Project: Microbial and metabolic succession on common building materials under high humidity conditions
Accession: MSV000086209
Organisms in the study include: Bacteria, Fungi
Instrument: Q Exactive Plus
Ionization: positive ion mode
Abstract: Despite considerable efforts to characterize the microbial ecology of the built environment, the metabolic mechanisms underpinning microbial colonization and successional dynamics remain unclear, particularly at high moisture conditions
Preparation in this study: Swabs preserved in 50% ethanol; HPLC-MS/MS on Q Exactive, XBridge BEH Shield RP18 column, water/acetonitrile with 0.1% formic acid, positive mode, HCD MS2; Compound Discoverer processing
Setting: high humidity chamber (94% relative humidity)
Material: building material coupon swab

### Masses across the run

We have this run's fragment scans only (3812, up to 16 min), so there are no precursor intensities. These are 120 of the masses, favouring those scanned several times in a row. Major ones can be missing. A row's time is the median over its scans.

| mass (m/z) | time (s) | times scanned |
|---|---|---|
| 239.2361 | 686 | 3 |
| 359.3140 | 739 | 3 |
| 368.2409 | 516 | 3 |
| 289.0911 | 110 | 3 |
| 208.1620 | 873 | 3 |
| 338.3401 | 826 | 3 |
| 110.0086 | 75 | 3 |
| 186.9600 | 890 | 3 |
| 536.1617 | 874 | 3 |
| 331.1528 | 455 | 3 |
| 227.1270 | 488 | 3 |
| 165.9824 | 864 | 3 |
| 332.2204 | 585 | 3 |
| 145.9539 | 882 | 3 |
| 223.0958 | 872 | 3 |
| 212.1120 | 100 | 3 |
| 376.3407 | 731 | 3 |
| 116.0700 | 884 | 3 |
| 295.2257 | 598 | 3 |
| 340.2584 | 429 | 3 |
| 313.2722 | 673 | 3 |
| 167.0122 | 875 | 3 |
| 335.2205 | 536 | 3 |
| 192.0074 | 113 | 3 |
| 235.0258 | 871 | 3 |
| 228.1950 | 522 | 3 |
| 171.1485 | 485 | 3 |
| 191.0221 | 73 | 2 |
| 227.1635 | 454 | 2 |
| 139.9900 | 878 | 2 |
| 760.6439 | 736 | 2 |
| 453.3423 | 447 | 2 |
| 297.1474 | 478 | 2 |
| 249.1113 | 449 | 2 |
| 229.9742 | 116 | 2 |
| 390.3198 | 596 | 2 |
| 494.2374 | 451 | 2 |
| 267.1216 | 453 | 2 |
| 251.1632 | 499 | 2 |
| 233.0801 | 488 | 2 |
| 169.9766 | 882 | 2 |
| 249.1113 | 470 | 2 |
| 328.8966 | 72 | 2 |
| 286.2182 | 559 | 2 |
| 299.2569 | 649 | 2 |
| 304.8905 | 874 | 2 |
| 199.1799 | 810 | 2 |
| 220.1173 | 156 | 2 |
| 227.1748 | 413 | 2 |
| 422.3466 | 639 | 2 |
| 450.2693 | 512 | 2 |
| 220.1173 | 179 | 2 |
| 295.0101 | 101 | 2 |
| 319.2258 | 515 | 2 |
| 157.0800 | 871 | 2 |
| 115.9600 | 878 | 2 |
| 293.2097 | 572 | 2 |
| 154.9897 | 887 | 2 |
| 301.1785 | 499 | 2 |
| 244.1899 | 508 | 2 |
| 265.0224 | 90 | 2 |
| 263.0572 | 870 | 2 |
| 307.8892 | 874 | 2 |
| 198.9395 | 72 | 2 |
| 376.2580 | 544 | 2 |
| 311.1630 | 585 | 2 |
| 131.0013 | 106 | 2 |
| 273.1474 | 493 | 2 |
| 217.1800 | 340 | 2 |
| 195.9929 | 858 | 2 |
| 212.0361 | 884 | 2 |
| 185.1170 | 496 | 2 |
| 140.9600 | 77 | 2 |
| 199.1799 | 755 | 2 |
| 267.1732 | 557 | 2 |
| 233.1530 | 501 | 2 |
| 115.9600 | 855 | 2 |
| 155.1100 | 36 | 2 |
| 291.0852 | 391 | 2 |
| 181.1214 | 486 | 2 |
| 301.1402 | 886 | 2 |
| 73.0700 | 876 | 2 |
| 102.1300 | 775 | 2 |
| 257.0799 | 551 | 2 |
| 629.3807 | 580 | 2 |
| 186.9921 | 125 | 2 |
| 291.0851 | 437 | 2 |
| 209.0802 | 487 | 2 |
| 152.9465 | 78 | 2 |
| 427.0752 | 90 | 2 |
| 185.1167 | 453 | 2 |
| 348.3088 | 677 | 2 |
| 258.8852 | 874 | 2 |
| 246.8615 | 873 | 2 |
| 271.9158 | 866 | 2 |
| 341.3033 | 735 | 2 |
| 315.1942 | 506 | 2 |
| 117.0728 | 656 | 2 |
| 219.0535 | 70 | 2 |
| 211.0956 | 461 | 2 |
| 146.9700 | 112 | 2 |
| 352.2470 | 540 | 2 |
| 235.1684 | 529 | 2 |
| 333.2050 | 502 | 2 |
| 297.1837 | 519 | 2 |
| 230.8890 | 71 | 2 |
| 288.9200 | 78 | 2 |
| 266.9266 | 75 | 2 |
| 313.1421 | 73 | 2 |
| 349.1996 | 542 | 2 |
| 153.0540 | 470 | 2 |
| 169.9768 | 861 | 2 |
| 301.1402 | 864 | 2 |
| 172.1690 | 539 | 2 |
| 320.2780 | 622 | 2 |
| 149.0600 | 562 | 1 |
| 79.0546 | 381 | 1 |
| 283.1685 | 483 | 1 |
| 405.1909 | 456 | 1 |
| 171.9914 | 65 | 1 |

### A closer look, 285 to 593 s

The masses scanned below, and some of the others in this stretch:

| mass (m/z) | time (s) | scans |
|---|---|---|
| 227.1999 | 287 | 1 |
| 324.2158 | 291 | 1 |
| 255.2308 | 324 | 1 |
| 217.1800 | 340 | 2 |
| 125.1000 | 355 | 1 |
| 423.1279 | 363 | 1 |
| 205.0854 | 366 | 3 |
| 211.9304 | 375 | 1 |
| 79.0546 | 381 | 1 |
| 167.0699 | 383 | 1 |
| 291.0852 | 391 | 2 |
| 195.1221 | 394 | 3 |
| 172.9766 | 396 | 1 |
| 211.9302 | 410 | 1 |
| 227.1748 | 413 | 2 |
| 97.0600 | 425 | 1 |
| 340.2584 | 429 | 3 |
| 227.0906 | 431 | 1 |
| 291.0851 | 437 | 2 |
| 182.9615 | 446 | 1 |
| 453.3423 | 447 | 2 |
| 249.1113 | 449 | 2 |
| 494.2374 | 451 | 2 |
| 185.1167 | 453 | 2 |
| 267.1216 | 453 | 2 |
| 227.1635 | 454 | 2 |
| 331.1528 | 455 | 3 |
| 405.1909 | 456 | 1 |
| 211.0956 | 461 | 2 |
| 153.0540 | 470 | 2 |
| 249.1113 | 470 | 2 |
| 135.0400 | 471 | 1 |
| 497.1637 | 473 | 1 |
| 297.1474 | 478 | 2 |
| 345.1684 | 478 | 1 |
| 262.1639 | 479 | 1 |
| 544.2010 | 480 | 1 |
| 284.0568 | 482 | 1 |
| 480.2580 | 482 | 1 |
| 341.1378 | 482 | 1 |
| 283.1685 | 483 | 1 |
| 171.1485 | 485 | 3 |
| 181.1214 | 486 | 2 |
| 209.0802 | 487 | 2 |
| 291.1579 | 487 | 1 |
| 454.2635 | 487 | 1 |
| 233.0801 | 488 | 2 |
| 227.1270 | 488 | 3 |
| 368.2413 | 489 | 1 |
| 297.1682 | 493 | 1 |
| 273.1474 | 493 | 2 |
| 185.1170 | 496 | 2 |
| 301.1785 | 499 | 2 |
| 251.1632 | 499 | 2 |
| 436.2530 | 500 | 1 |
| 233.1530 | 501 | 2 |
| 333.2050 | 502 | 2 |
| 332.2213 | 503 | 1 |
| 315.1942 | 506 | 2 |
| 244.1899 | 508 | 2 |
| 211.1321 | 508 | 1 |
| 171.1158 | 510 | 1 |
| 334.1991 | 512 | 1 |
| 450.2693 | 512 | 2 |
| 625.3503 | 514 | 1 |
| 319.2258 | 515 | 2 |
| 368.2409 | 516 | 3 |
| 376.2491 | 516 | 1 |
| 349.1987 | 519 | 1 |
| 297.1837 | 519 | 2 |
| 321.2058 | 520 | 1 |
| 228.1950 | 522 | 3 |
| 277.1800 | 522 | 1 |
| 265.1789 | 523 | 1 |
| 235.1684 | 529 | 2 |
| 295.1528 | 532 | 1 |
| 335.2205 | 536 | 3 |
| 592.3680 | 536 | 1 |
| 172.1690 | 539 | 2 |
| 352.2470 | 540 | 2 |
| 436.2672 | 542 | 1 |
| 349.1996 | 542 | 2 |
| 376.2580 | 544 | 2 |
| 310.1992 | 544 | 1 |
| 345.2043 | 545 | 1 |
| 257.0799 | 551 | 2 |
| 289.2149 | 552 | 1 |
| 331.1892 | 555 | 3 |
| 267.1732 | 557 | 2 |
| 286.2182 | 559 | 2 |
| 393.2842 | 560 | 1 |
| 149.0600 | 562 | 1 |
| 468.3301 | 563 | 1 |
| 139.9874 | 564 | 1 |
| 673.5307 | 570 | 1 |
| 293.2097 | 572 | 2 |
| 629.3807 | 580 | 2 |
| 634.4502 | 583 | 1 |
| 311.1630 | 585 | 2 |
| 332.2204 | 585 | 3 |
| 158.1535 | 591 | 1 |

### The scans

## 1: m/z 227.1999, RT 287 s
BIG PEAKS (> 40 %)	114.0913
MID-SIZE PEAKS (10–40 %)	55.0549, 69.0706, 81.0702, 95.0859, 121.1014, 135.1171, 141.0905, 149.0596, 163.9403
C14H27O2+; most likely C14H26O2 as [M+H]+. No structure assigned. Some main peaks are unassigned, so the spectrum may be mixed.

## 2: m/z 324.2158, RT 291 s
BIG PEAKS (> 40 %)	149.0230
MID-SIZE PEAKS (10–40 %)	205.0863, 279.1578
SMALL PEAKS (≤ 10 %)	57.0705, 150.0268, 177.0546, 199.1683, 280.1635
Tentatively 2-O-(3-methylbutyl) 1-O-pentyl benzene-1,2-dicarboxylate, CCCCCOC(=O)c1ccccc1C(=O)OCCC(C)C or a related isomer (C18H26O4, [M+NH4]+). (p = 0.50). Class: Benzene and substituted derivatives.
Annotated peaks:
  279.1578: C16H23O4+ (C2H7N lost)
  199.1683: C12H23O2+ (C6H7NO2 lost)
  177.0546: C10H9O3+
  149.0230: C8H5O3+
  57.0705: C4H9+

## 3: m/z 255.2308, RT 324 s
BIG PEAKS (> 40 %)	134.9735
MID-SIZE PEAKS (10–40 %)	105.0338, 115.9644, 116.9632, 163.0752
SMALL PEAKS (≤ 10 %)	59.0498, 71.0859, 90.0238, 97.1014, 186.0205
Ion formula probably C16H31O2+. The call may need more than this one scan. Some main peaks are unassigned, so the spectrum may be mixed.

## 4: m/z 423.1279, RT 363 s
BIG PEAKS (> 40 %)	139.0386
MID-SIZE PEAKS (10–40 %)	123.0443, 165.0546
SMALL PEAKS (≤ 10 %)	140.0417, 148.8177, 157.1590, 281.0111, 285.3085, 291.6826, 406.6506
Tentatively Oc1ccc(C2Oc3cc(OC4OCC(O)C(O)C4O)cc(O)c3CC2O)cc1O or a related isomer (C20H22O10, [M+H]+). (p = 0.51).
Candidates for C20H22O10 [M+H]+, with the chance of each:
  Oc1ccc(C2Oc3cc(OC4OCC(O)C(O)C4O)cc(O)c3CC2O)cc1O 36%
  OCC1OC(Oc2cc(O)c3c(c2)OC(c2ccc(O)c(O)c2)C(O)C3)C(O)C1O 30%
  OCC1OC(OC2Cc3c(O)cc(O)cc3OC2c2ccc(O)c(O)c2)C(O)C1O 4%
  other 30%
Annotated peaks:
  165.0546: C9H9O3+
  139.0386: C7H7O3+
  123.0443: C7H7O2+

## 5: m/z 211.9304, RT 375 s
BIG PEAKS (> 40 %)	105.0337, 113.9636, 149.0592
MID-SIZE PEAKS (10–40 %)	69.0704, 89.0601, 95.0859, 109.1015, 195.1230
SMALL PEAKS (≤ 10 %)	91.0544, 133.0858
Not annotated.

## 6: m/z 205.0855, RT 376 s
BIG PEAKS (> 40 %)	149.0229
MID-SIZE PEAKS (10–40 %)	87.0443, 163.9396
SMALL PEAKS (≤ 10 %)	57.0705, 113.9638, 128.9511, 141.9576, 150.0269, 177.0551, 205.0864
Ion formula probably C12H13O3+. The call may need more than this one scan. (p = 0.84).
Candidates for C12H14O4 [M+H-H2O]+, with the chance of each:
  Monobutyl phthalate, CCCCOC(=O)c1ccccc1C(=O)O 48%
  other 52%
Annotated peaks:
  205.0864: precursor
  177.0551: C10H9O3+ (C2H4 lost)
  149.0229: C8H5O3+ (C4H8 lost)
  87.0443: C4H7O2+ (C8H6O lost)
  57.0705: C4H9+ (C8H4O3 lost)

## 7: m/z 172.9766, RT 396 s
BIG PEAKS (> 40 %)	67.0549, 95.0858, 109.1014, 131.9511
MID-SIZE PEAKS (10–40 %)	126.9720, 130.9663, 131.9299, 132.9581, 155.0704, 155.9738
Likely inorganic or metal-containing ion. (p = 0.80)

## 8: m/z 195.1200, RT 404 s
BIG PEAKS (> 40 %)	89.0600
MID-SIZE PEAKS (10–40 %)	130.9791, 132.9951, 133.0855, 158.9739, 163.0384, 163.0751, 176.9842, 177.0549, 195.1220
Unassigned.

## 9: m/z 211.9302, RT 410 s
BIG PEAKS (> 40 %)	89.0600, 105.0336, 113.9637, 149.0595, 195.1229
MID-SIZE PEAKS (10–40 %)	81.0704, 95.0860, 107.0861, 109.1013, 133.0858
Not annotated.

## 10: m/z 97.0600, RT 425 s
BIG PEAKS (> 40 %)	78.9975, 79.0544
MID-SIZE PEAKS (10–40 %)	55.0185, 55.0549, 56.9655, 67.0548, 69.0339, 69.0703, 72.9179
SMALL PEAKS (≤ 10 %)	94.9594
Unknown.

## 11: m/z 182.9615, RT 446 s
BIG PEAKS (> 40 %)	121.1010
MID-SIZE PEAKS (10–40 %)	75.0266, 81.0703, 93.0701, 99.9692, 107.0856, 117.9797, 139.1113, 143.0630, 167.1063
Unknown.

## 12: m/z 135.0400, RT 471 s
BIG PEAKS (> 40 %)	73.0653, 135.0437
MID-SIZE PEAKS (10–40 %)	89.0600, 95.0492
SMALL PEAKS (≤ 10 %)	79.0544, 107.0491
Low-mass fragments fit 79.0544 C6H7+.

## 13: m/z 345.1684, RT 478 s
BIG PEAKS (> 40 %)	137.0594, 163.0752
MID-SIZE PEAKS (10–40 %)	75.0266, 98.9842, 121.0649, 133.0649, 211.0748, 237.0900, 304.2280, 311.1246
Ion formula C20H25O5+; adduct and structure open. (p = 1.00).
Candidates, with the chance of each:
  Secoisolariciresinol, COc1cc(CC(CO)C(CO)Cc2ccc(O)c(OC)c2)ccc1O as [M+H-H2O]+ 26%
  3,4-Divanillyltetrahydrofuran, COc1cc(CC2COCC2Cc2ccc(O)c(OC)c2)ccc1O as [M+H]+ 7%
  other 67%
Annotated peaks:
  211.0748: C14H11O2+ (C6H14O3 lost)
  163.0752: C10H11O2+ (C10H14O3 lost)
  137.0594: C8H9O2+
  133.0649: C9H9O+
  121.0649: C8H9O+

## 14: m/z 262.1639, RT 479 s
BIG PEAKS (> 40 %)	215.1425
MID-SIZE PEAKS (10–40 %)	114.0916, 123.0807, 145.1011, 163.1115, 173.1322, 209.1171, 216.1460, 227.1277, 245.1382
C12H24NO5+; most likely C12H20O5 as [M+NH4]+. No structure assigned. This scan alone may not settle the call. (p = 0.89).
Annotated peaks:
  245.1382: C12H21O5+ (NH3 lost)
  227.1277: C12H19O4+ (H2O + NH3 lost)
  209.1171: C12H17O3+ (2 H2O + NH3 lost)
  163.1115: C11H15O+
  145.1011: C11H13+
  123.0807: C8H11O+

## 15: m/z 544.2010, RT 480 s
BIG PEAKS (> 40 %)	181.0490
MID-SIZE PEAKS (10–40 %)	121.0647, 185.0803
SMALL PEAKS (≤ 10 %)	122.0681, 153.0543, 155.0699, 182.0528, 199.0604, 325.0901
Tentatively COc1cc(C(=O)OCC2OC(Oc3cc(OC)c(OC)c(OC)c3)C(O)C(O)C2O)cc(OC)c1O or a related isomer (C24H30O13, [M+NH4]+). (p = 0.53).
Candidates for C24H30O13 [M+NH4]+, with the chance of each:
  COc1cc(C(=O)OCC2OC(Oc3cc(OC)c(OC)c(OC)c3)C(O)C(O)C2O)cc(OC)c1O 38%
  other 62%
Annotated peaks:
  325.0901: C15H17O8+
  199.0604: C9H11O5+
  185.0803: C9H13O4+
  181.0490: C9H9O4+
  155.0699: C8H11O3+
  153.0543: C8H9O3+
  121.0647: C8H9O+

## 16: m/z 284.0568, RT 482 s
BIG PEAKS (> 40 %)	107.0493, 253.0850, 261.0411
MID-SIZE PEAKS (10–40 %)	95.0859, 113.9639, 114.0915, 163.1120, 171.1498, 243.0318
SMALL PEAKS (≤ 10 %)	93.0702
No annotation.

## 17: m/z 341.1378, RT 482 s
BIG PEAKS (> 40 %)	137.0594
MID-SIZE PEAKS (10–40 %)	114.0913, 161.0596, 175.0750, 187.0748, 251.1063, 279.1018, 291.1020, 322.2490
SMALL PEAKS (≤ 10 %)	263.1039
Ion formula C20H21O5+; adduct and structure open. (p = 1.00).
Candidates for C20H22O6 [M+H-H2O]+, with the chance of each:
  Dehydrodiconiferyl alcohol, COc1cc(C2Oc3c(OC)cc(C=CCO)cc3C2CO)ccc1O 6%
  pinoresinol, COc1cc(C2OCC3C(c4ccc(O)c(OC)c4)OCC23)ccc1O 6%
  other 88%
Annotated peaks:
  291.1020: C19H15O3+
  279.1018: C18H15O3+ (C2H6O2 lost)
  251.1063: C17H15O2+ (C3H6O3 lost)
  187.0748: C12H11O2+ (C8H10O3 lost)
  175.0750: C11H11O2+ (C9H10O3 lost)
  161.0596: C10H9O2+ (C10H12O3 lost)
  137.0594: C8H9O2+

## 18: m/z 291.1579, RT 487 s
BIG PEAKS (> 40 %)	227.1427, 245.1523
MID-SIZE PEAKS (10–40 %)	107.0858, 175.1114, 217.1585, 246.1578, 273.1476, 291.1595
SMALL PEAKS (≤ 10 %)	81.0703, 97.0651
C17H23O4+; most likely C17H22O4 as [M+H]+. No structure assigned. (p = 0.87).
Annotated peaks:
  291.1595: precursor
  273.1476: C17H21O3+ (H2O lost)
  245.1523: C16H21O2+ (CH2O2 lost)
  227.1427: C16H19O+ (CH2O2 + H2O lost)
  217.1585: C15H21O+ (C2H2O3 lost)
  175.1114: C12H15O+ (C5H8O3 lost)
  107.0858: C8H11+ (C9H12O4 lost)
  97.0651: C6H9O+ (C11H14O3 lost)
  81.0703: C6H9+

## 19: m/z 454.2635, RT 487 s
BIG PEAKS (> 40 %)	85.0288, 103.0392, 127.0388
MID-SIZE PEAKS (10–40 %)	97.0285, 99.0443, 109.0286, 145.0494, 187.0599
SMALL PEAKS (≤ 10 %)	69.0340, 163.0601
C20H40NO10+; most likely C20H36O10 as [M+NH4]+. No structure assigned. (p = 0.99). Class: Saccharolipids.
Candidates for C20H36O10 [M+NH4]+, with the chance of each:
  CCCCCC(CC)OC1OC(COC(=O)CC(C)(O)CC(=O)O)C(O)C(O)C1O 16%
  CCCCCCCCOC1OC(COC(=O)CC(C)(O)CC(=O)O)C(O)C(O)C1O (in silico) 3%
  other 81%
Annotated peaks:
  187.0599: C8H11O5+
  163.0601: C6H11O5+
  145.0494: C6H9O4+
  127.0388: C6H7O3+
  109.0286: C6H5O2+
  103.0392: C4H7O3+
  99.0443: C5H7O2+
  97.0285: C5H5O2+
  85.0288: C4H5O2+
  69.0340: C4H5O+

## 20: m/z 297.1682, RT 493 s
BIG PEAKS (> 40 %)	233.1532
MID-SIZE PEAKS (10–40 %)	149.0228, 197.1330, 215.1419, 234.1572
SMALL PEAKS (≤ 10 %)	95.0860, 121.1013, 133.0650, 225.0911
C16H25O5+; most likely C16H24O5 as [M+H]+. No structure assigned. (p = 0.89).
Annotated peaks:
  233.1532: C15H21O2+ (CH2O2 + H2O lost)
  215.1419: C15H19O+
  197.1330: C15H17+
  149.0228: C8H5O3+
  133.0650: C9H9O+ (C7H16O4 lost)
  121.1013: C9H13+ (C7H12O5 lost)
  95.0860: C7H11+

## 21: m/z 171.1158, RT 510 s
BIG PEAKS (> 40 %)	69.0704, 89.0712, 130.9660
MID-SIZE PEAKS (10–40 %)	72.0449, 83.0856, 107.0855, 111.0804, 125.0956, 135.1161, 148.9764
Ion formula probably C13H15+. May be an in-source fragment. Some main peaks are unassigned, so the spectrum may be mixed.

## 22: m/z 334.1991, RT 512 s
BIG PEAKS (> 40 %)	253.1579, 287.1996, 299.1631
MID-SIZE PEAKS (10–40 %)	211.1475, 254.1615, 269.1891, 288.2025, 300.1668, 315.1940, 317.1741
C19H28NO4+; most likely C19H24O4 as [M+NH4]+. No structure assigned. (p = 0.88).
Candidates for C19H24O4 [M+NH4]+, with the chance of each:
  CC(=O)c1ccc2c(c1)C(O)CC1C(C)(C(=O)O)CCCC21C 13%
  gibberellin A9, C=C1CC23CC1CCC2C12CCCC(C)(C(=O)O1)C2C3C(=O)O 5%
  other 82%
Annotated peaks:
  317.1741: C19H25O4+ (NH3 lost)
  299.1631: C19H23O3+ (H2O + NH3 lost)
  253.1579: C18H21O+
  211.1475: C16H19+ (C3H9NO4 lost)

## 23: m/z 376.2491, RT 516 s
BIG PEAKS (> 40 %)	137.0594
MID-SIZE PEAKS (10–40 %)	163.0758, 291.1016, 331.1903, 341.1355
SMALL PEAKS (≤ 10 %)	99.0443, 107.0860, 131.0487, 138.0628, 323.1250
Ion formula probably C22H34NO4+. This scan alone may not settle the call. (p = 0.64).
Annotated peaks:
  331.1903: C20H27O4+ (C2H7N lost)
  163.0758: C10H11O2+
  137.0594: C8H9O2+
  131.0487: C9H7O+
  107.0860: C8H11+
  99.0443: C5H7O2+

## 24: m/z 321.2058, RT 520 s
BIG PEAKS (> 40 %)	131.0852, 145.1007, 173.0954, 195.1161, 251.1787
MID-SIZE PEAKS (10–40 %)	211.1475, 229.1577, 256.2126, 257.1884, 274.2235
C19H29O4+; most likely C19H28O4 as [M+H]+. No structure assigned. (p = 0.85).
Annotated peaks:
  257.1884: C18H25O+ (CH2O2 + H2O lost)
  229.1577: C16H21O+ (C3H8O3 lost)
  211.1475: C16H19+
  173.0954: C12H13O+ (C7H16O3 lost)
  145.1007: C11H13+ (C8H16O4 lost)
  131.0852: C10H11+ (C9H18O4 lost)

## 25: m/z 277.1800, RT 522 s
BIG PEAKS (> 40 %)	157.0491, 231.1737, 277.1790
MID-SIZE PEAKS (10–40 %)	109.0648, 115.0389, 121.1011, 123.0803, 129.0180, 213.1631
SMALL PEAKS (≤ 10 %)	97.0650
Tentatively 13-Keto-8(14)-Podocarpen-18-oic acid, CC1(C(=O)O)CCCC2(C)C3CCC(=O)C=C3CCC12 (C17H24O3, [M+H]+). (p = 0.57).
Candidates for C17H24O3 [M+H]+, with the chance of each:
  13-Keto-8(14)-Podocarpen-18-oic acid, CC1(C(=O)O)CCCC2(C)C3CCC(=O)C=C3CCC12 57%
  CC1(C(=O)O)CCC2C(CCC3=CC(=O)CCC32C)C1 4%
  CC(C)=C1CC(C)(C(=O)O)C23CCCC12CC(=O)CC3 3%
  other 36%
Annotated peaks:
  277.1790: precursor
  231.1737: C16H23O+ (CH2O2 lost)
  213.1631: C16H21+ (CH2O2 + H2O lost)
  123.0803: C8H11O+ (C9H14O2 lost)
  121.1011: C9H13+ (C8H12O3 lost)
  115.0389: C5H7O3+ (C12H18 lost)
  109.0648: C7H9O+ (C10H16O2 lost)
  97.0650: C6H9O+ (C11H16O2 lost)

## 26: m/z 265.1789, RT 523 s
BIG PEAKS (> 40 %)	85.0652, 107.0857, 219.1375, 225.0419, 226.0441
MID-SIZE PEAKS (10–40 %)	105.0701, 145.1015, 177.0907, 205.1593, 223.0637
Ion formula C16H25O3+; adduct and structure open. (p = 1.00).
Annotated peaks:
  219.1375: C14H19O2+ (C2H6O lost)
  205.1593: C14H21O+ (C2H4O2 lost)
  177.0907: C11H13O2+ (C5H12O lost)
  145.1015: C11H13+ (C5H12O3 lost)
  107.0857: C8H11+ (C8H14O3 lost)
  105.0701: C8H9+ (C8H16O3 lost)
  85.0652: C5H9O+ (C11H16O2 lost)

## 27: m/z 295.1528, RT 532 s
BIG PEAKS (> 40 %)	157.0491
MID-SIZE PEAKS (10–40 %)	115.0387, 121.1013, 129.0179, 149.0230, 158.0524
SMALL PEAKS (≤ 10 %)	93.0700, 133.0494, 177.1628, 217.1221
C16H23O5+; most likely C16H22O5 as [M+H]+. No structure assigned. (p = 0.84).
Annotated peaks:
  217.1221: C14H17O2+ (C2H6O3 lost)
  177.1628: C13H21+ (C3H2O5 lost)
  157.0491: C7H9O4+ (C9H14O lost)
  149.0230: C8H5O3+ (C8H18O2 lost)
  133.0494: C5H9O4+ (C11H14O lost)
  129.0179: C5H5O4+ (C11H18O lost)
  121.1013: C9H13+ (C7H10O5 lost)
  115.0387: C5H7O3+ (C11H16O2 lost)
  93.0700: C7H9+

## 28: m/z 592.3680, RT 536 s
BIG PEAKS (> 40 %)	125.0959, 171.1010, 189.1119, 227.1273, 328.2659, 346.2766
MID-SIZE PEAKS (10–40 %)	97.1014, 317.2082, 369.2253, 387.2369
C29H54NO11+; most likely C29H50O11 as [M+NH4]+. No structure assigned. This scan alone may not settle the call. (p = 0.92).
Annotated peaks:
  387.2369: C20H35O7+
  369.2253: C20H33O6+
  227.1273: C12H19O4+
  189.1119: C9H17O4+
  171.1010: C9H15O3+
  125.0959: C8H13O+
  97.1014: C7H13+

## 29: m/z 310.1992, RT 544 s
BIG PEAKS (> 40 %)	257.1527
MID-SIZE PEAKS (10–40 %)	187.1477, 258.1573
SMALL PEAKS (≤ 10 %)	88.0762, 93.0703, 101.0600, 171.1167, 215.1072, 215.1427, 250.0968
Ranked ion formulas (unconfirmed): C17H28NO4+, score 0.37.

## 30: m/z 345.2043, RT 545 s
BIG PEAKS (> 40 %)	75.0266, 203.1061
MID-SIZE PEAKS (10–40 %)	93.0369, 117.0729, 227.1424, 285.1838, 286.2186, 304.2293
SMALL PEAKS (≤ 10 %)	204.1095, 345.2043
C21H29O4+; most likely C21H28O4 as [M+H]+. No structure assigned. Some main peaks are unassigned, so the spectrum may be mixed.

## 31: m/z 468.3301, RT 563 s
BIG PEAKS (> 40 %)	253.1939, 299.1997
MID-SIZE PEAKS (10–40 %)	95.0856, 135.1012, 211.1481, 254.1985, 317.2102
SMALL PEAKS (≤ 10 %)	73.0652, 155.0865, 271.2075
Ion formula probably C26H46NO6+. (p = 0.51).
Annotated peaks:
  253.1939: C19H25+
  211.1481: C16H19+
  155.0865: C12H11+
  135.1012: C6H15O3+
  95.0856: C7H11+
  73.0652: C4H9O+

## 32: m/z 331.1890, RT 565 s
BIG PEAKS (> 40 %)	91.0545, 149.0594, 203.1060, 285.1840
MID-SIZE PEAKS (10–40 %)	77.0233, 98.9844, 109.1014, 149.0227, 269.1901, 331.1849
C20H27O4+; most likely C20H26O4 as [M+H]+. No structure assigned. (p = 0.77).
Annotated peaks:
  285.1840: C19H25O2+ (CH2O2 lost)
  269.1901: C19H25O+ (CH2O3 lost)
  203.1060: C13H15O2+ (C7H12O2 lost)
  149.0594: C9H9O2+ (C11H18O2 lost)
  149.0227: C8H5O3+ (C12H22O lost)
  109.1014: C8H13+
  91.0545: C7H7+
  77.0233: C2H5O3+

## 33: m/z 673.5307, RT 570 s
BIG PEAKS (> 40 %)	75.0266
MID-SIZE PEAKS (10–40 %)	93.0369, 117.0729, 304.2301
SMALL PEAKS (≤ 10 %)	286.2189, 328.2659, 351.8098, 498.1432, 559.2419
Ranked ion formulas (unconfirmed): C41H73N2O3S+, score 0.14.

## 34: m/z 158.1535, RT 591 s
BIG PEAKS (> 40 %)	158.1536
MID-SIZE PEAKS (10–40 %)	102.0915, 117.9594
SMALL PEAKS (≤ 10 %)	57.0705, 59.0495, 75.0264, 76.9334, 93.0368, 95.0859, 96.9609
C9H20NO+; most likely C9H19NO as [M+H]+. No structure assigned.

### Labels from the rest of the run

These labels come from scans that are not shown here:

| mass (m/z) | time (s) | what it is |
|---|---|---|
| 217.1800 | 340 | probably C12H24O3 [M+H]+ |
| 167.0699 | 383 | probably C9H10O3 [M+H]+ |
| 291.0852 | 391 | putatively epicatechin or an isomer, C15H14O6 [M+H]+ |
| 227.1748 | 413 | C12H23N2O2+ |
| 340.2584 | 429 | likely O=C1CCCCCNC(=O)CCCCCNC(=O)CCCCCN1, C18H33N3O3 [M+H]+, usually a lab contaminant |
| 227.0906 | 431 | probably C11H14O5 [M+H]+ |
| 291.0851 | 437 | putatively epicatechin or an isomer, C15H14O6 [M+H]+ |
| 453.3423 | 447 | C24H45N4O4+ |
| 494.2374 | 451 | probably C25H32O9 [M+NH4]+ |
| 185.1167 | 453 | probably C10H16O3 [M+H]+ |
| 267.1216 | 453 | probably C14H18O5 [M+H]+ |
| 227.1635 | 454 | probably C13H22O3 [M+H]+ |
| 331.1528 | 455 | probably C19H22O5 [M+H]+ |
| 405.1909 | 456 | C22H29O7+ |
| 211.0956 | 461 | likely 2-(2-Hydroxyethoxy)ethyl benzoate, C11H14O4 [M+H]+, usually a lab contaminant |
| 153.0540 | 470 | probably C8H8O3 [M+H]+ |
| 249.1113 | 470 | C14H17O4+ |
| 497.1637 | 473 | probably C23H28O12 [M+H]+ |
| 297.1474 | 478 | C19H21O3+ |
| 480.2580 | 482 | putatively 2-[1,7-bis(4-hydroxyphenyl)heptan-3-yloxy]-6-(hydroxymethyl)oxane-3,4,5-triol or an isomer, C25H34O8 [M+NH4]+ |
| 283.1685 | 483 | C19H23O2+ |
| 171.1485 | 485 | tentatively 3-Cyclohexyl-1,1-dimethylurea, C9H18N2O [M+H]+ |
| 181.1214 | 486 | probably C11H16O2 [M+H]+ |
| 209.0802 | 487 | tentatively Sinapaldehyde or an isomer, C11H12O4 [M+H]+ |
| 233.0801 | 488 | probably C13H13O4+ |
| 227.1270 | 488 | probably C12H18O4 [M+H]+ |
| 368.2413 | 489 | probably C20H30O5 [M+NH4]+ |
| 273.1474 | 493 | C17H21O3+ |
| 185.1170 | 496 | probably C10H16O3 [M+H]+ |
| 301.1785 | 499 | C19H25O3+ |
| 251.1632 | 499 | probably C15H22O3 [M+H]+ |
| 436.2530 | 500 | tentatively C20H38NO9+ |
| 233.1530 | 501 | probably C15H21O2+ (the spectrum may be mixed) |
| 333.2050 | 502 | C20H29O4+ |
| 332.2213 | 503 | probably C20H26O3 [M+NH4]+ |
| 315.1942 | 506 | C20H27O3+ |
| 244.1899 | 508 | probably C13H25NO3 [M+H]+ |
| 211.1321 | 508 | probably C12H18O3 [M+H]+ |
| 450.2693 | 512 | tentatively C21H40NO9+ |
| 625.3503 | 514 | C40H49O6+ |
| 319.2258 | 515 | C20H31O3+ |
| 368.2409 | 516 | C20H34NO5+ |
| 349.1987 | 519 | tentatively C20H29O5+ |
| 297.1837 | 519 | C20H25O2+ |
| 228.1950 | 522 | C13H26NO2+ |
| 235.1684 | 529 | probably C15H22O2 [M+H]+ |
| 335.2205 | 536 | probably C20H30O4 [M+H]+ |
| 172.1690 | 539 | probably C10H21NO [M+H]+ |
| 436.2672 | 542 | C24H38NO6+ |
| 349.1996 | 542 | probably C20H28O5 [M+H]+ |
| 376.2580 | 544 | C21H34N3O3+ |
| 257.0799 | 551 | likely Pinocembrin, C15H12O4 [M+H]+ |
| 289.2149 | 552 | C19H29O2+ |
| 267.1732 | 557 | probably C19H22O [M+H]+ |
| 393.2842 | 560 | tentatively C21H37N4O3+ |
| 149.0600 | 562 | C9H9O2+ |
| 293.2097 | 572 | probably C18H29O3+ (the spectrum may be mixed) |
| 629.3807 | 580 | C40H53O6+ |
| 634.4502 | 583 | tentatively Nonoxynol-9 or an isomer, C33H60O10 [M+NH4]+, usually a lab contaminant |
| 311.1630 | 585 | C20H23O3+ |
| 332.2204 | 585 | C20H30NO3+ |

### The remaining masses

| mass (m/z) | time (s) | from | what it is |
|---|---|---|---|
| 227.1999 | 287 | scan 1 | probably C14H26O2 [M+H]+ (the spectrum may be mixed) |
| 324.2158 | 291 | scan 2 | tentatively 2-O-(3-methylbutyl) 1-O-pentyl benzene-1,2-dicarboxylate or an isomer, C18H26O4 [M+NH4]+, usually a lab contaminant |
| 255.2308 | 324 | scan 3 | tentatively C16H31O2+ (the spectrum may be mixed) |
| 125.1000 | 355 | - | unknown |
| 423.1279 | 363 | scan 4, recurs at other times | tentatively Oc1ccc(C2Oc3cc(OC4OCC(O)C(O)C4O)cc(O)c3CC2O)cc1O or an isomer, C20H22O10 [M+H]+ (perhaps background, or a peak's tail) |
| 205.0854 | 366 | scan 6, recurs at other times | tentatively C12H13O3+ (perhaps background, or a peak's tail) |
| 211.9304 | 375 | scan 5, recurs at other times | unknown (perhaps background, or a peak's tail) |
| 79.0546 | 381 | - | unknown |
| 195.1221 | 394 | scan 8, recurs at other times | unknown (perhaps background, or a peak's tail) |
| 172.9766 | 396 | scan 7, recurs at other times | probably an inorganic or metal-containing ion (perhaps background, or a peak's tail) |
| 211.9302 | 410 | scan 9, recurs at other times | unknown (perhaps background, or a peak's tail) |
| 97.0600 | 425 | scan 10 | unknown |
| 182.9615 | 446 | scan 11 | unknown |
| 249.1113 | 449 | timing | probably [M+H-H2O]+ of the molecule that gives 267.1216 (C14H18O5) |
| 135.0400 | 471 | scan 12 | unknown |
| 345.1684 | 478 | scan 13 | C20H25O5+ |
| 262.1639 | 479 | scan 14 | probably C12H20O5 [M+NH4]+ |
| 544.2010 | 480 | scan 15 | tentatively COc1cc(C(=O)OCC2OC(Oc3cc(OC)c(OC)c(OC)c3)C(O)C(O)C2O)cc(OC)c1O or an isomer, C24H30O13 [M+NH4]+ |
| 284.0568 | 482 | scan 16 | unknown |
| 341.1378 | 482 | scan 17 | C20H21O5+ |
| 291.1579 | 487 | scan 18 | probably C17H22O4 [M+H]+ |
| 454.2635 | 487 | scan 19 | probably C20H36O10 [M+NH4]+ |
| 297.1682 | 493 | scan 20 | probably C16H24O5 [M+H]+ |
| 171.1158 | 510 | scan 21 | tentatively C13H15+ (the spectrum may be mixed) |
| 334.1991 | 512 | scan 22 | probably C19H24O4 [M+NH4]+ |
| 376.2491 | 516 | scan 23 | tentatively C22H34NO4+ |
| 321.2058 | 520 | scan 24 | probably C19H28O4 [M+H]+ |
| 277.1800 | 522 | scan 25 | tentatively 13-Keto-8(14)-Podocarpen-18-oic acid, C17H24O3 [M+H]+ |
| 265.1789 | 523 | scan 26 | C16H25O3+ |
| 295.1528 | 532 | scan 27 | probably C16H22O5 [M+H]+ |
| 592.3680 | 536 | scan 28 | probably C29H50O11 [M+NH4]+ |
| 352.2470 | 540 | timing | probably [M+NH4]+ of the molecule that gives 335.2205 (C20H30O4) |
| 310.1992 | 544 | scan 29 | unknown |
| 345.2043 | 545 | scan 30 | probably C21H28O4 [M+H]+ (the spectrum may be mixed) |
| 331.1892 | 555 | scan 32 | probably C20H26O4 [M+H]+ |
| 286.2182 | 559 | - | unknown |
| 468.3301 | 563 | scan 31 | tentatively C26H46NO6+ |
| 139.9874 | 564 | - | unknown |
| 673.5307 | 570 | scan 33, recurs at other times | unknown (perhaps background, or a peak's tail) |
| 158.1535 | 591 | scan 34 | probably C9H19NO [M+H]+ |

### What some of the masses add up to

- At 453 s, 2 masses probably come from one molecule, C14H18O5: 267.1216 [M+H]+ and 249.1113 [M+H-H2O]+.
- At 536 s, 2 masses probably come from one molecule, C20H30O4: 335.2205 [M+H]+ and 352.2470 [M+NH4]+.